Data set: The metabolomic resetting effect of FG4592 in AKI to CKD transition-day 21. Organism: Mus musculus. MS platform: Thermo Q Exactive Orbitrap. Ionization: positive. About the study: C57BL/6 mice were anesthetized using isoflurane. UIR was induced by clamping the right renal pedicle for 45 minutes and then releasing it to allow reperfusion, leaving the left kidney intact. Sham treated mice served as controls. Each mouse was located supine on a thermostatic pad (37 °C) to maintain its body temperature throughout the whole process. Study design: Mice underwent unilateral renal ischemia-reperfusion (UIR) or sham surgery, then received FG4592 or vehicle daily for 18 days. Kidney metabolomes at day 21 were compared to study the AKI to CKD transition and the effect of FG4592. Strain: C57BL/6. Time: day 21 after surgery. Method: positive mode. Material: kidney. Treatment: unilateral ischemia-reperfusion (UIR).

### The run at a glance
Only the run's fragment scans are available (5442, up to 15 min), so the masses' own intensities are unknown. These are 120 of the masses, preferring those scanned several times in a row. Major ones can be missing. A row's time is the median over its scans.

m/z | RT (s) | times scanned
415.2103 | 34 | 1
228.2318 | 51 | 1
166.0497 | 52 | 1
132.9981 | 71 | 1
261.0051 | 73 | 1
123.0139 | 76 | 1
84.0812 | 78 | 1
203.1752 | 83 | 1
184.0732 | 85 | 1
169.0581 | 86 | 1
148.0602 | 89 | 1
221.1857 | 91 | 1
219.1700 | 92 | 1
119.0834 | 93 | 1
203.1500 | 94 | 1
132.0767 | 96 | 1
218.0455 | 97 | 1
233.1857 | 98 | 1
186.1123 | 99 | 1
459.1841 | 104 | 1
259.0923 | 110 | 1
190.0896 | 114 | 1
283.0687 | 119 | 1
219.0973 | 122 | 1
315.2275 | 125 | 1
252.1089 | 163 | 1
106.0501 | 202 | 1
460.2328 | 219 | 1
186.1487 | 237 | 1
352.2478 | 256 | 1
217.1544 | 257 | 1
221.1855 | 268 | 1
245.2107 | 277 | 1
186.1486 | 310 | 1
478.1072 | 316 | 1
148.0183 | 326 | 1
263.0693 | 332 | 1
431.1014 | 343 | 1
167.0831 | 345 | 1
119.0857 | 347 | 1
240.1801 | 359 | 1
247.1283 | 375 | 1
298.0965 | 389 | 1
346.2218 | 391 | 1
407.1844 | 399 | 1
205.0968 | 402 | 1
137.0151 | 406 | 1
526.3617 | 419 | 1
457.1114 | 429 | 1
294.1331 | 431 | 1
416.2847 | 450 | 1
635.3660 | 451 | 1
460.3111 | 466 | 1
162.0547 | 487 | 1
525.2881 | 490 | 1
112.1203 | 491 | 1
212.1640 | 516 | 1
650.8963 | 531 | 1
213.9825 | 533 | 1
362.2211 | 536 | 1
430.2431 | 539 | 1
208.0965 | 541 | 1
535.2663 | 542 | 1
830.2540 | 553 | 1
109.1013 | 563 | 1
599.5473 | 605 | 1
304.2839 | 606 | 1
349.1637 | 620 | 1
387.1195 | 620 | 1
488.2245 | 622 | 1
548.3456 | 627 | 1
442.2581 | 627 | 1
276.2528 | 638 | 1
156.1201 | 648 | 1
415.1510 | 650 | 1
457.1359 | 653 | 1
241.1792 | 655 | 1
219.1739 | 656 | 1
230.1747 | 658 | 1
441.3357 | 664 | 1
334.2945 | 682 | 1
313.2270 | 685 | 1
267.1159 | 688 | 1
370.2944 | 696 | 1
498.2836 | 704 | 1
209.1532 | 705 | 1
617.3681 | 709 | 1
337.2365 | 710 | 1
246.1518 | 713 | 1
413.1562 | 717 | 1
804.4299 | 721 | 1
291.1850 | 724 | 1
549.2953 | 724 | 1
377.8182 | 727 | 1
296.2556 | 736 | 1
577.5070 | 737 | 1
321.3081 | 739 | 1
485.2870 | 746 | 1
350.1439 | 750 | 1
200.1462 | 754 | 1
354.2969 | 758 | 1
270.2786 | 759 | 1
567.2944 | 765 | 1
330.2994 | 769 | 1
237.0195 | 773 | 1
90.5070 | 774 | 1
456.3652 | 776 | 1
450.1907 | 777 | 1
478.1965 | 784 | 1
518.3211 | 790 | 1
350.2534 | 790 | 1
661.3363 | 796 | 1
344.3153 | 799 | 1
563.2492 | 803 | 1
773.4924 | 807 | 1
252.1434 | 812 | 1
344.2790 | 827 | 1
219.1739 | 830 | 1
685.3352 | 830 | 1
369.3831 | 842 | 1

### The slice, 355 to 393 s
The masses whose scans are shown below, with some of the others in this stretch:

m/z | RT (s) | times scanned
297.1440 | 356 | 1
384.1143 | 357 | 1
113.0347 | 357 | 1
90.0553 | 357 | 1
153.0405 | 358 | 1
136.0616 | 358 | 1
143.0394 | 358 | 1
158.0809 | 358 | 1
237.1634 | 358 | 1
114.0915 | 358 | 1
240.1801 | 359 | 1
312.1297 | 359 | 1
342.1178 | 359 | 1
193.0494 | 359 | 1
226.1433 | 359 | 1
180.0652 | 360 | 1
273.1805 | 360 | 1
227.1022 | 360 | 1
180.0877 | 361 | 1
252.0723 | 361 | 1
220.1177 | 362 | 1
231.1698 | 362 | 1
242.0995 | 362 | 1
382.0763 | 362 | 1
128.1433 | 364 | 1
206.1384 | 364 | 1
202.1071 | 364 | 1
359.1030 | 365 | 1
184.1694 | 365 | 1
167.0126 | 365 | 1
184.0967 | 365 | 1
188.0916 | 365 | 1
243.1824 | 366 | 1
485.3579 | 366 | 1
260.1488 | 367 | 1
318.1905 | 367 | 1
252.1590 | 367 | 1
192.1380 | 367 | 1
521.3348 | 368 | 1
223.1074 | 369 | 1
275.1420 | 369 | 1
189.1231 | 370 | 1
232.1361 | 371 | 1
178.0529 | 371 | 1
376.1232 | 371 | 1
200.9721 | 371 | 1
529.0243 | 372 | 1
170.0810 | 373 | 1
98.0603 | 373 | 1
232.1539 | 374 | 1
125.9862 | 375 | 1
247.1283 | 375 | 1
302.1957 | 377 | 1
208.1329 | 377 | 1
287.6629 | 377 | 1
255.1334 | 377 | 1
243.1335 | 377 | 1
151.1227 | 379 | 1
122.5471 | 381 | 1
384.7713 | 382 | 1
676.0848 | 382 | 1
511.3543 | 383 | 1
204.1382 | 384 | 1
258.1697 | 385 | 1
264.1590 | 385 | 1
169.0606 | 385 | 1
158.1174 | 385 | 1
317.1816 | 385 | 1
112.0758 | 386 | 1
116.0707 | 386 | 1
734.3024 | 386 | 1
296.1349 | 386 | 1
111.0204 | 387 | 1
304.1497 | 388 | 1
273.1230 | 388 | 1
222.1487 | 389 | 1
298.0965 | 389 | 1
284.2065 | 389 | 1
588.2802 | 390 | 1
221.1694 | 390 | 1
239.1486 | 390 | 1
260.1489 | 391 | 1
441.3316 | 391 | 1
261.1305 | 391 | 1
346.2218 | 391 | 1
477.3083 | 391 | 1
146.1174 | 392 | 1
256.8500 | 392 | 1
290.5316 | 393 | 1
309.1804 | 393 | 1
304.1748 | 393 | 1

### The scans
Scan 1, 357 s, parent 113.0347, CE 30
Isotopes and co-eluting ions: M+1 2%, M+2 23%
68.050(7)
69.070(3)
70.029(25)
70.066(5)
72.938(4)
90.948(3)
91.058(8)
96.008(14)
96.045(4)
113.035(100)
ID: Neutral losses: NH3 to 96.008, HNCO to 70.029. Tentatively Uracil, O=c1cc[nH]c(=O)[nH]1 (C4H4N2O2, [M+H]+). (p = 0.56).
Ranked candidates for C4H4N2O2 [M+H]+:
Uracil, O=c1cc[nH]c(=O)[nH]1: 56%
not listed: 44%

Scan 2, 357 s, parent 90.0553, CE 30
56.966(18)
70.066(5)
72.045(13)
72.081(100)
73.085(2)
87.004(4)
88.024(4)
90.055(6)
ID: Small ions: 72.045 C3H6NO+. Formula: undetermined. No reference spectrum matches. The spectrum may be mixed.

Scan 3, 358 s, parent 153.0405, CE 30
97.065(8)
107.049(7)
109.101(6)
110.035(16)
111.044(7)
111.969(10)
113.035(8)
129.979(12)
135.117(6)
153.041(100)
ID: Neutral losses: HNCO to 110.035. Tentative composition C5H5N4O2+. This scan alone may not settle the call. The spectrum may be mixed.

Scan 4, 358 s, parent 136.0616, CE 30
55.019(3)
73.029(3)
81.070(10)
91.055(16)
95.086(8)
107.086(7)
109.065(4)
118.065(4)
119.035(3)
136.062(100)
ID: Tentative composition C5H6N5+. The spectrum may be mixed.

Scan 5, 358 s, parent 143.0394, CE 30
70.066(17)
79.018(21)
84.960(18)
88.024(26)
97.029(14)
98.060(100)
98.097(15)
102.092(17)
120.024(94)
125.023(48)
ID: Small ions: 98.060 C5H8NO+, 70.066 C4H8N+. Formula: undetermined. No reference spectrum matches. The spectrum may be mixed.

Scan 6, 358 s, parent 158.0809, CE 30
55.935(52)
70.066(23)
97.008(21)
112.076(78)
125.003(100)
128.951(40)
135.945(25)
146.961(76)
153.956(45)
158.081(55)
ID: Neutral losses: CH2O2 to 112.076. Ion formula C7H12NO3+; adduct and structure open. Much of the strong signal is not assigned to this ion. The spectrum may be mixed.

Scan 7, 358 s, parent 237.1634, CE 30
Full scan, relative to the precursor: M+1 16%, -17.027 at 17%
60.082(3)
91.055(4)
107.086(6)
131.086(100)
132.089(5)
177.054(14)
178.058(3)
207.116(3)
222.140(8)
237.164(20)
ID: Tentative composition C18H21+. This spectrum alone may not be enough to confirm it. (p = 0.79)

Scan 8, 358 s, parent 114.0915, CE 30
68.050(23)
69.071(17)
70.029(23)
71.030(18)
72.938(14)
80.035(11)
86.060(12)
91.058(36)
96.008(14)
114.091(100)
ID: Neutral losses: C2H4 to 86.060, CH3NO to 69.071, C2H6O to 68.050. C6H12NO+; most likely C6H11NO as [M+H]+. No structure assigned. The spectrum may be mixed.

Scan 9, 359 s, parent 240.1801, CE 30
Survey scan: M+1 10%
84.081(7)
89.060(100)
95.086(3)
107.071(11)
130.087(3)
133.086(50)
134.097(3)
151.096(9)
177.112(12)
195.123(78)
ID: Neutral losses: C2H7N to 195.123. [M+NH4]+ of C10H22O5, probably 3,6,9,12-Tetraoxatetradecan-1-ol, CCOCCOCCOCCOCCO. (p = 0.72). Likely class: Organooxygen compounds.
Ranked candidates for C10H22O5 [M+NH4]+:
3,6,9,12-Tetraoxatetradecan-1-ol, CCOCCOCCOCCOCCO: 72%
not listed: 28%

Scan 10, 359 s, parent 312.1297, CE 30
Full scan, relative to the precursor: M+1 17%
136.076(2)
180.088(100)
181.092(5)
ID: Neutral losses: C5H8O4 to 180.088. Tentatively N2,N2-Dimethylguanosine, CN(C)c1nc2c(ncn2C2OC(CO)C(O)C2O)c(=O)[nH]1 or a related isomer (C12H17N5O5, [M+H]+). (p = 0.52). Likely class: Purine nucleosides.
Ranked candidates for C12H17N5O5 [M+H]+:
N2,N2-Dimethylguanosine, CN(C)c1nc2c(ncn2C2OC(CO)C(O)C2O)c(=O)[nH]1: 28%
CCNc1nc2c(=O)[nH]cnc2n1C1OC(CO)C(O)C1O: 4%
not listed: 68%

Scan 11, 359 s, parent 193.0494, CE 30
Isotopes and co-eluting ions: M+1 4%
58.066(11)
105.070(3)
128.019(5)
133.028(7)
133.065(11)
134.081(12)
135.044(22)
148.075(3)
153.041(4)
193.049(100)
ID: Neutral losses: C2H4O2 to 133.028. Ion formula C10H9O4+; adduct and structure open. This scan alone may not settle the call. (p = 0.97)

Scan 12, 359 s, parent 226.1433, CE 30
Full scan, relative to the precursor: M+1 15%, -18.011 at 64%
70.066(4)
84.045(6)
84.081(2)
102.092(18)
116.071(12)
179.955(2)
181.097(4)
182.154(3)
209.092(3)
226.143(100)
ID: Neutral losses: CO2 to 182.154. Tentative composition C12H20NO3+. (p = 0.66)

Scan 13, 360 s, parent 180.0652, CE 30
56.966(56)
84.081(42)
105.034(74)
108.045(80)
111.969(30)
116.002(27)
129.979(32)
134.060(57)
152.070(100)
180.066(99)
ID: Neutral losses: CO to 152.070, CH2O2 to 134.060, C2H5NO2 to 105.034. C9H10NO3+; most likely C9H9NO3 as [M+H]+. No structure assigned. (p = 0.72) The spectrum may be mixed.
Ranked candidates for C9H9NO3 [M+H]+:
Hippuric acid, O=C(O)CNC(=O)c1ccccc1: 10%
CC1C(=O)OCc2ccc(C=O)n21: 10%
N-(3,4-dihydroxyphenyl)prop-2-enamide, C=CC(=O)Nc1ccc(O)c(O)c1: 4%
not listed: 76%

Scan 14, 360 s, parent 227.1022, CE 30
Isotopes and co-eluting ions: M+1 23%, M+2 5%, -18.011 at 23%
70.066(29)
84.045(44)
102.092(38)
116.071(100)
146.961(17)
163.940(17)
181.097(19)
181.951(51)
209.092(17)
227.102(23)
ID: Neutral losses: H2O to 209.092, CH2O2 to 181.097. Tentatively PyroGlu-Pro, O=C1CCC(C(=O)N2CCCC2C(=O)O)N1 or a related isomer (C10H14N2O4, [M+H]+). (p = 0.50). Likely class: Carboxylic acids and derivatives.
Ranked candidates:
PyroGlu-Pro, O=C1CCC(C(=O)N2CCCC2C(=O)O)N1 as [M+H]+: 14%
CC1=NC(C(=O)N2CCCC2C(=O)O)CO1 as [M+H]+: 5%
Glu-Pro, NC(CCC(=O)O)C(=O)N1CCCC1C(=O)O as [M+H-H2O]+: 5%
not listed: 76%

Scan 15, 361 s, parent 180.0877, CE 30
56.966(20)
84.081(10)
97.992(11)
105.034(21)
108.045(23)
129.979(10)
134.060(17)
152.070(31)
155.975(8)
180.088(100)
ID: Tentative composition C7H10N5O+. This spectrum alone may not be enough to confirm it. The spectrum may be mixed.

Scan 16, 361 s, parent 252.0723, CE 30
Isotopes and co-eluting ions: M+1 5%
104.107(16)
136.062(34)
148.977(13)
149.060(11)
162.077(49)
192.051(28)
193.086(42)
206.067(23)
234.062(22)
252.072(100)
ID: Neutral losses: H2O to 234.062, CH2O2 to 206.067, C2H4O2 to 192.051. Tentatively 2-(9H-purin-6-ylamino)butanedioic acid, O=C(O)CC(Nc1ncnc2[nH]cnc12)C(=O)O (C9H9N5O4, [M+H]+). (p = 0.57).
Ranked candidates for C9H9N5O4 [M+H]+:
2-(9H-purin-6-ylamino)butanedioic acid, O=C(O)CC(Nc1ncnc2[nH]cnc12)C(=O)O: 57%
not listed: 43%

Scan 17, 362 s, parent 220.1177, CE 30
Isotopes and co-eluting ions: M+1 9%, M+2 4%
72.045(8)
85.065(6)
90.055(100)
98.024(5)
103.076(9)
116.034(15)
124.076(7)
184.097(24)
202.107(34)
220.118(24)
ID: Level 2: pantothenic acid | C9H17NO5 | [M+H]+ | CC(C)(CO)C(O)C(=O)NCCC(=O)O Regioisomers cannot be ruled out by MS2. Belongs to Organic oxygen compounds / Organooxygen compounds.

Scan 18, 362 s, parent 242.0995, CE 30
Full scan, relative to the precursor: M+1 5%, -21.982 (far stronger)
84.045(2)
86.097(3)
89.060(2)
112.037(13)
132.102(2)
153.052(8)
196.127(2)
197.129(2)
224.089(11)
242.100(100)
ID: Appears at about the same time as scan 17, and together they fit one molecule, C9H17NO5, as [M+H]+ there and [M+Na]+ here. Neutral losses: H2O to 224.089. [M+Na]+ of C9H17NO5, probably pantothenic acid, CC(C)(CO)C(O)C(=O)NCCC(=O)O. (p = 0.81).
Ranked candidates for C9H17NO5 [M+Na]+:
pantothenic acid, CC(C)(CO)C(O)C(=O)NCCC(=O)O: 81%
not listed: 19%

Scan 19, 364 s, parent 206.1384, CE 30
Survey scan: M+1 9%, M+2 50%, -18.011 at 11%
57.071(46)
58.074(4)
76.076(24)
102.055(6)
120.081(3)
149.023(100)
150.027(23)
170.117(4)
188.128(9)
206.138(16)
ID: Ion formula C9H20NO4+; adduct and structure open. Much of the strong signal is not assigned to this ion.

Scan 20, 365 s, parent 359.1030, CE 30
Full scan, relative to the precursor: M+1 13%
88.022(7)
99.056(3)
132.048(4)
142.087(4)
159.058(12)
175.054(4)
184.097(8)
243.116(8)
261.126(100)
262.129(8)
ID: Neutral losses: H3PO4 to 261.126. [M+H]+ of C11H23N2O7PS, probably Phosphopantetheine, CC(C)(COP(=O)(O)O)C(O)C(=O)NCCC(=O)NCCS. (p = 0.80). Likely class: Organic phosphoric acids and derivatives.
Ranked candidates for C11H23N2O7PS [M+H]+:
Phosphopantetheine, CC(C)(COP(=O)(O)O)C(O)C(=O)NCCC(=O)NCCS: 80%
not listed: 20%

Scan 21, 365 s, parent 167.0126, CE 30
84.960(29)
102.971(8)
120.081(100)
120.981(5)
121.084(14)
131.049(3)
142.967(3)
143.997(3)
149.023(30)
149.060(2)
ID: Formula: undetermined. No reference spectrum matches. The spectrum may be mixed.

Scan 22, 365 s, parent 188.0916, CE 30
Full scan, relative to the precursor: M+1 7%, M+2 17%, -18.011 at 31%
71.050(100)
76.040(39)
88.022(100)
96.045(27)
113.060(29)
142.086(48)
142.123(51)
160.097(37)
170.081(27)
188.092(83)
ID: Neutral losses: H2O to 170.081, CO to 160.097, CH2O2 to 142.086, C2H5NO2 to 113.060. Ion formula C8H14NO4+; adduct and structure open. (p = 1.00) Likely class: Carboxylic acids and derivatives.

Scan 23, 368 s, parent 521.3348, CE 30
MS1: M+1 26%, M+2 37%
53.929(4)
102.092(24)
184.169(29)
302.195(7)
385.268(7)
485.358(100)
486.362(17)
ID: Small ions: 102.092 C5H12NO+. Tentative formulas, best first: C26H50ClN2O6+ 0.42. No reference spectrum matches.

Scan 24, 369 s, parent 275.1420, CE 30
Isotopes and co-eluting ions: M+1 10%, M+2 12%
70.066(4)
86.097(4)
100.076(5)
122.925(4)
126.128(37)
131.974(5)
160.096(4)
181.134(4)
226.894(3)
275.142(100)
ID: Tentative composition C12H23N2O3S+. This scan alone may not settle the call. (p = 0.72)

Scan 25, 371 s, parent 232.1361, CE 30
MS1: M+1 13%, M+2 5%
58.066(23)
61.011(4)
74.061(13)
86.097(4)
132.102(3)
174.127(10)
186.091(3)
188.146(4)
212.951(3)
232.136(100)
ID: Neutral losses: CO2 to 188.146. Small ions: 132.102 C6H14NO2+, 86.097 C5H12N+, 74.061 C3H8NO+. Formula: undetermined. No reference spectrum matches.

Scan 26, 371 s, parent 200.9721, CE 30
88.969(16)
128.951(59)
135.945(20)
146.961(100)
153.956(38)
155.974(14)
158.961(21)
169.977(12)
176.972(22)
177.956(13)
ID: Reads as inorganic or metal-containing ion. (p = 0.80) The spectrum may be mixed.

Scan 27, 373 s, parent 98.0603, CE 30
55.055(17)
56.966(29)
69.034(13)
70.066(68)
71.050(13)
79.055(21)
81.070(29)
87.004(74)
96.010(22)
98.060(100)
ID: Neutral losses: CO to 70.066. Ion formula C5H8NO+; adduct and structure open. Possibly formed in the source. The spectrum may be mixed.

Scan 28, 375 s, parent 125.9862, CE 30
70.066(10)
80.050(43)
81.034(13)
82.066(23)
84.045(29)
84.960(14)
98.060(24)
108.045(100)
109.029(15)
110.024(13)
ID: Formula: undetermined. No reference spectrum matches. The spectrum may be mixed.

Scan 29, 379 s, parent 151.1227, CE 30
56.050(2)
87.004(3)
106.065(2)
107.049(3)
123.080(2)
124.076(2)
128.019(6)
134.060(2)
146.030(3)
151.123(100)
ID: Neutral losses: C2H7N to 106.065. Tentative composition C9H15N2+. This spectrum alone may not be enough to confirm it. The spectrum may be mixed.

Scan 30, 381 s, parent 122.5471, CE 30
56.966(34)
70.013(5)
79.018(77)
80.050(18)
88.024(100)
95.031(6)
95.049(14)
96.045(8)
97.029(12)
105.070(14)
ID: Formula: undetermined. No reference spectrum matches. The spectrum may be mixed.

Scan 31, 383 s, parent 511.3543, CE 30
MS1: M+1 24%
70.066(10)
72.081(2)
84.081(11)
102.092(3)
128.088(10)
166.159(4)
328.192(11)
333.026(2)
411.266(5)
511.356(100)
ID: Small ions: 102.092 C5H12NO+, 84.081 C5H10N+, 72.081 C4H10N+, 70.066 C4H8N+. Formula: undetermined. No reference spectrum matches.

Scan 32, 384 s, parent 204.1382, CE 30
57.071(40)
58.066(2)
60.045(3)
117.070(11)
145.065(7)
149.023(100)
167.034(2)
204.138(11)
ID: Small ions: 145.065 C10H9O+, 117.070 C9H9+. Formula: undetermined. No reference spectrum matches.

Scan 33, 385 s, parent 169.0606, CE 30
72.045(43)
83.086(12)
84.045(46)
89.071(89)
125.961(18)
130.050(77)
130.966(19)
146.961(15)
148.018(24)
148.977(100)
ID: Tentative composition C7H9N2O3+. The spectrum may be mixed.

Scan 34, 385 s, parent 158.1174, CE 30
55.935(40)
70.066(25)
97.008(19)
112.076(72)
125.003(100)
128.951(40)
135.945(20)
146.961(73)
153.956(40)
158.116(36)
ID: Neutral losses: C2H6O to 112.076. C8H16NO2+; most likely C8H15NO2 as [M+H]+. No structure assigned. Much of the strong signal is not assigned to this ion. The spectrum may be mixed.

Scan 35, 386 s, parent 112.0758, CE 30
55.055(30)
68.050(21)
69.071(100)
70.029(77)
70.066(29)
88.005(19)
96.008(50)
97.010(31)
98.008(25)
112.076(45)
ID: Neutral losses: C3H6 to 70.029, HNCO to 69.071. C6H10NO+; most likely C6H9NO as [M+H]+. No structure assigned. (p = 0.85) The spectrum may be mixed.

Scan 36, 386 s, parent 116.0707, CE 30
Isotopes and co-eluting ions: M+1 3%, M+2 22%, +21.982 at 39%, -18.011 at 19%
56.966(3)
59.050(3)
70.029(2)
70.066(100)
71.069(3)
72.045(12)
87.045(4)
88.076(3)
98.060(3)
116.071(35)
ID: Neutral losses: CH2O2 to 70.066. [M+H]+ of C5H9NO2, probably Proline, O=C(O)C1CCCN1. (p = 0.81). Likely class: Carboxylic acids and derivatives.
Ranked candidates for C5H9NO2 [M+H]+:
Proline, O=C(O)C1CCCN1: 81%
not listed: 19%

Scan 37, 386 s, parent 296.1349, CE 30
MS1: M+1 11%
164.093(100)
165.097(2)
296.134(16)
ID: Neutral losses: C5H8O4 to 164.093. Tentatively n6-ethyladenosine, CCNc1ncnc2c1ncn2C1OC(CO)C(O)C1O or a related isomer (C12H17N5O4, [M+H]+). (p = 0.61)

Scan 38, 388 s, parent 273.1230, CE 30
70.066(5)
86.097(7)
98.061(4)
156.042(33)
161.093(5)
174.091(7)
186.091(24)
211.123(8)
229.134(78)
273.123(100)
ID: Neutral losses: CO2 to 229.134. Tentative composition C15H17N2O3+. (p = 0.81)

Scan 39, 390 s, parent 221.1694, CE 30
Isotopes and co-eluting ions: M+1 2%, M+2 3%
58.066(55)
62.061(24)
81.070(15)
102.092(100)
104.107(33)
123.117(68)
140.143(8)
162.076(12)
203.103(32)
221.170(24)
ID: Small ions: 104.107 C5H14NO+, 102.092 C5H12NO+. Formula: undetermined. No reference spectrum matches.

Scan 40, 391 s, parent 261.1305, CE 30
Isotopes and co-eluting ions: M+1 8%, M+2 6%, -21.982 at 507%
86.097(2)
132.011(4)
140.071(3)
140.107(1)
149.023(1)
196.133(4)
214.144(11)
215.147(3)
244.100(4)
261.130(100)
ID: Small ions: 140.107 C8H14NO+, 140.071 C7H10NO2+. Formula: undetermined. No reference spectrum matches.

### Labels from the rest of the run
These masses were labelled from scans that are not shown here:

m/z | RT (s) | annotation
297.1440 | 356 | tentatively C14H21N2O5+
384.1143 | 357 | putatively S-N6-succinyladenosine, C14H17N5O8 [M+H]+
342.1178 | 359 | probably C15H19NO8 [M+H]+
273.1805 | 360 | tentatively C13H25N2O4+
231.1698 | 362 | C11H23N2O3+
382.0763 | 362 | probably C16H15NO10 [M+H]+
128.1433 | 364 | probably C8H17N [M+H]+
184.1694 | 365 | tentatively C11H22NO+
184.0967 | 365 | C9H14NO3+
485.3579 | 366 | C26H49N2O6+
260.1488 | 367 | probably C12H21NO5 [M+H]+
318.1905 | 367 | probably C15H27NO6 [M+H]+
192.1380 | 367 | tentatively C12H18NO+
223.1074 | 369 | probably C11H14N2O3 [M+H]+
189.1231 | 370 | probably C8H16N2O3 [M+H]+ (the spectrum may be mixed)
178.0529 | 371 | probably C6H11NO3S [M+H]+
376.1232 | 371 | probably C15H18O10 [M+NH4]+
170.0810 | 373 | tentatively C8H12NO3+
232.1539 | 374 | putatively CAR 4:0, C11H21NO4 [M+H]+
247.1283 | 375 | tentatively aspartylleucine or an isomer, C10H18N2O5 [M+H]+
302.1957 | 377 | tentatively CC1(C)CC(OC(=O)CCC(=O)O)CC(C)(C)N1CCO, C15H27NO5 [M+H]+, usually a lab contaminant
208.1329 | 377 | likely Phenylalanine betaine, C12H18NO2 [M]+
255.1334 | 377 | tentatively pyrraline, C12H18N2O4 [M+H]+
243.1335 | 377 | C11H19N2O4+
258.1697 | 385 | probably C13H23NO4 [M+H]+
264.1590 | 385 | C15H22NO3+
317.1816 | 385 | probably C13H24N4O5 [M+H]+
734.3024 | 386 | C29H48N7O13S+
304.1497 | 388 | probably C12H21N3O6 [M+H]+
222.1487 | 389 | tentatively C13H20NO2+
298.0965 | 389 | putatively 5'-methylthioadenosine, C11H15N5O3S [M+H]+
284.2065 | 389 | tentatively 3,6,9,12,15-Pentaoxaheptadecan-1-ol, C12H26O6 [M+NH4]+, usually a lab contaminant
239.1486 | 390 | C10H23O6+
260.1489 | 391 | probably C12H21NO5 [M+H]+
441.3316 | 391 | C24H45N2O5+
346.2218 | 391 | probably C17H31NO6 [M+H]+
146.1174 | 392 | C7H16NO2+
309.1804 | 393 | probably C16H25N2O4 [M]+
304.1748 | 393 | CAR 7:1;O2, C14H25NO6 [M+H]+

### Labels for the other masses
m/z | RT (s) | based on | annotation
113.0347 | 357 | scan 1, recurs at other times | tentatively Uracil, C4H4N2O2 [M+H]+ (perhaps background, or a peak's tail)
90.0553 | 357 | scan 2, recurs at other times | not assigned (perhaps background, or a peak's tail)
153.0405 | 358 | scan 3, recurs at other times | tentatively C5H5N4O2+ (the spectrum may be mixed) (perhaps background, or a peak's tail)
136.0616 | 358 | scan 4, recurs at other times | tentatively C5H6N5+ (the spectrum may be mixed) (perhaps background, or a peak's tail)
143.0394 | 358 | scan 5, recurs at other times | not assigned (perhaps background, or a peak's tail)
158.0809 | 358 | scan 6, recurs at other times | probably C7H12NO3+ (the spectrum may be mixed) (perhaps background, or a peak's tail)
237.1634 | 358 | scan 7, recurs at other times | tentatively C18H21+ (perhaps background, or a peak's tail)
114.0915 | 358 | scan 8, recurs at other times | probably C6H11NO [M+H]+ (the spectrum may be mixed) (perhaps background, or a peak's tail)
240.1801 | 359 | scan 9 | likely 3,6,9,12-Tetraoxatetradecan-1-ol, C10H22O5 [M+NH4]+, usually a lab contaminant
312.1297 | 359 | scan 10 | tentatively N2,N2-Dimethylguanosine or an isomer, C12H17N5O5 [M+H]+
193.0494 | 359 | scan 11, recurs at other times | probably C10H9O4+ (perhaps background, or a peak's tail)
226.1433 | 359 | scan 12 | tentatively C12H20NO3+
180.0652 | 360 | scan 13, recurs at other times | probably C9H9NO3 [M+H]+ (the spectrum may be mixed) (perhaps background, or a peak's tail)
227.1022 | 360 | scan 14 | tentatively PyroGlu-Pro or an isomer, C10H14N2O4 [M+H]+
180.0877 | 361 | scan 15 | tentatively C7H10N5O+ (the spectrum may be mixed)
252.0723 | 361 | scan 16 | tentatively 2-(9H-purin-6-ylamino)butanedioic acid, C9H9N5O4 [M+H]+
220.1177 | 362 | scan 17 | putatively pantothenic acid, C9H17NO5 [M+H]+
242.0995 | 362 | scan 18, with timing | probably [M+Na]+ of the molecule that gives 220.1177 (putatively pantothenic acid)
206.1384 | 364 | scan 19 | probably C9H20NO4+ (the spectrum may be mixed)
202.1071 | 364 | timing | probably [M+H-H2O]+ of the molecule that gives 220.1177 (putatively pantothenic acid)
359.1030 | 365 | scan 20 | likely Phosphopantetheine, C11H23N2O7PS [M+H]+
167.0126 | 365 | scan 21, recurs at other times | not assigned (perhaps background, or a peak's tail)
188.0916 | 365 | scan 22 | C8H14NO4+
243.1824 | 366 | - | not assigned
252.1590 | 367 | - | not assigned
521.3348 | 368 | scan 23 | not assigned
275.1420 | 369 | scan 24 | tentatively C12H23N2O3S+
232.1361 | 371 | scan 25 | not assigned
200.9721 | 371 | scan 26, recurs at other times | probably an inorganic or metal-containing ion (perhaps background, or a peak's tail)
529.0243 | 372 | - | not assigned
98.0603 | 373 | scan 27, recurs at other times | probably C5H8NO+ (the spectrum may be mixed) (perhaps background, or a peak's tail)
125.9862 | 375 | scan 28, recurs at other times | not assigned (perhaps background, or a peak's tail)
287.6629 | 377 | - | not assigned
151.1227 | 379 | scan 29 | tentatively C9H15N2+ (the spectrum may be mixed)
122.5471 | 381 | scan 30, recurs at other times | not assigned (perhaps background, or a peak's tail)
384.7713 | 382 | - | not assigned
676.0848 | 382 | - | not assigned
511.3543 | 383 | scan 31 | not assigned
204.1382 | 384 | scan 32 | not assigned
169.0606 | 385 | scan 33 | tentatively C7H9N2O3+ (the spectrum may be mixed)
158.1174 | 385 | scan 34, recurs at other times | probably C8H15NO2 [M+H]+ (the spectrum may be mixed) (perhaps background, or a peak's tail)
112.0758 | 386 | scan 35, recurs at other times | probably C6H9NO [M+H]+ (the spectrum may be mixed) (perhaps background, or a peak's tail)
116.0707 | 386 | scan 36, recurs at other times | likely Proline, C5H9NO2 [M+H]+ (perhaps background, or a peak's tail)
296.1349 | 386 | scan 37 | tentatively n6-ethyladenosine or an isomer, C12H17N5O4 [M+H]+
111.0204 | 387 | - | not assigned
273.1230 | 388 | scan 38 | tentatively C15H17N2O3+
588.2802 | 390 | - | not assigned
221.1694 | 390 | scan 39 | not assigned
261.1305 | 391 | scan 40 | not assigned
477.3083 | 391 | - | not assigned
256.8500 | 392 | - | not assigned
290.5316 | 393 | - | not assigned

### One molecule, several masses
- At 362 s, 3 masses probably come from one molecule, putatively pantothenic acid (C9H17NO5): 220.1177 [M+H]+, 242.0995 [M+Na]+ and 202.1071 [M+H-H2O]+.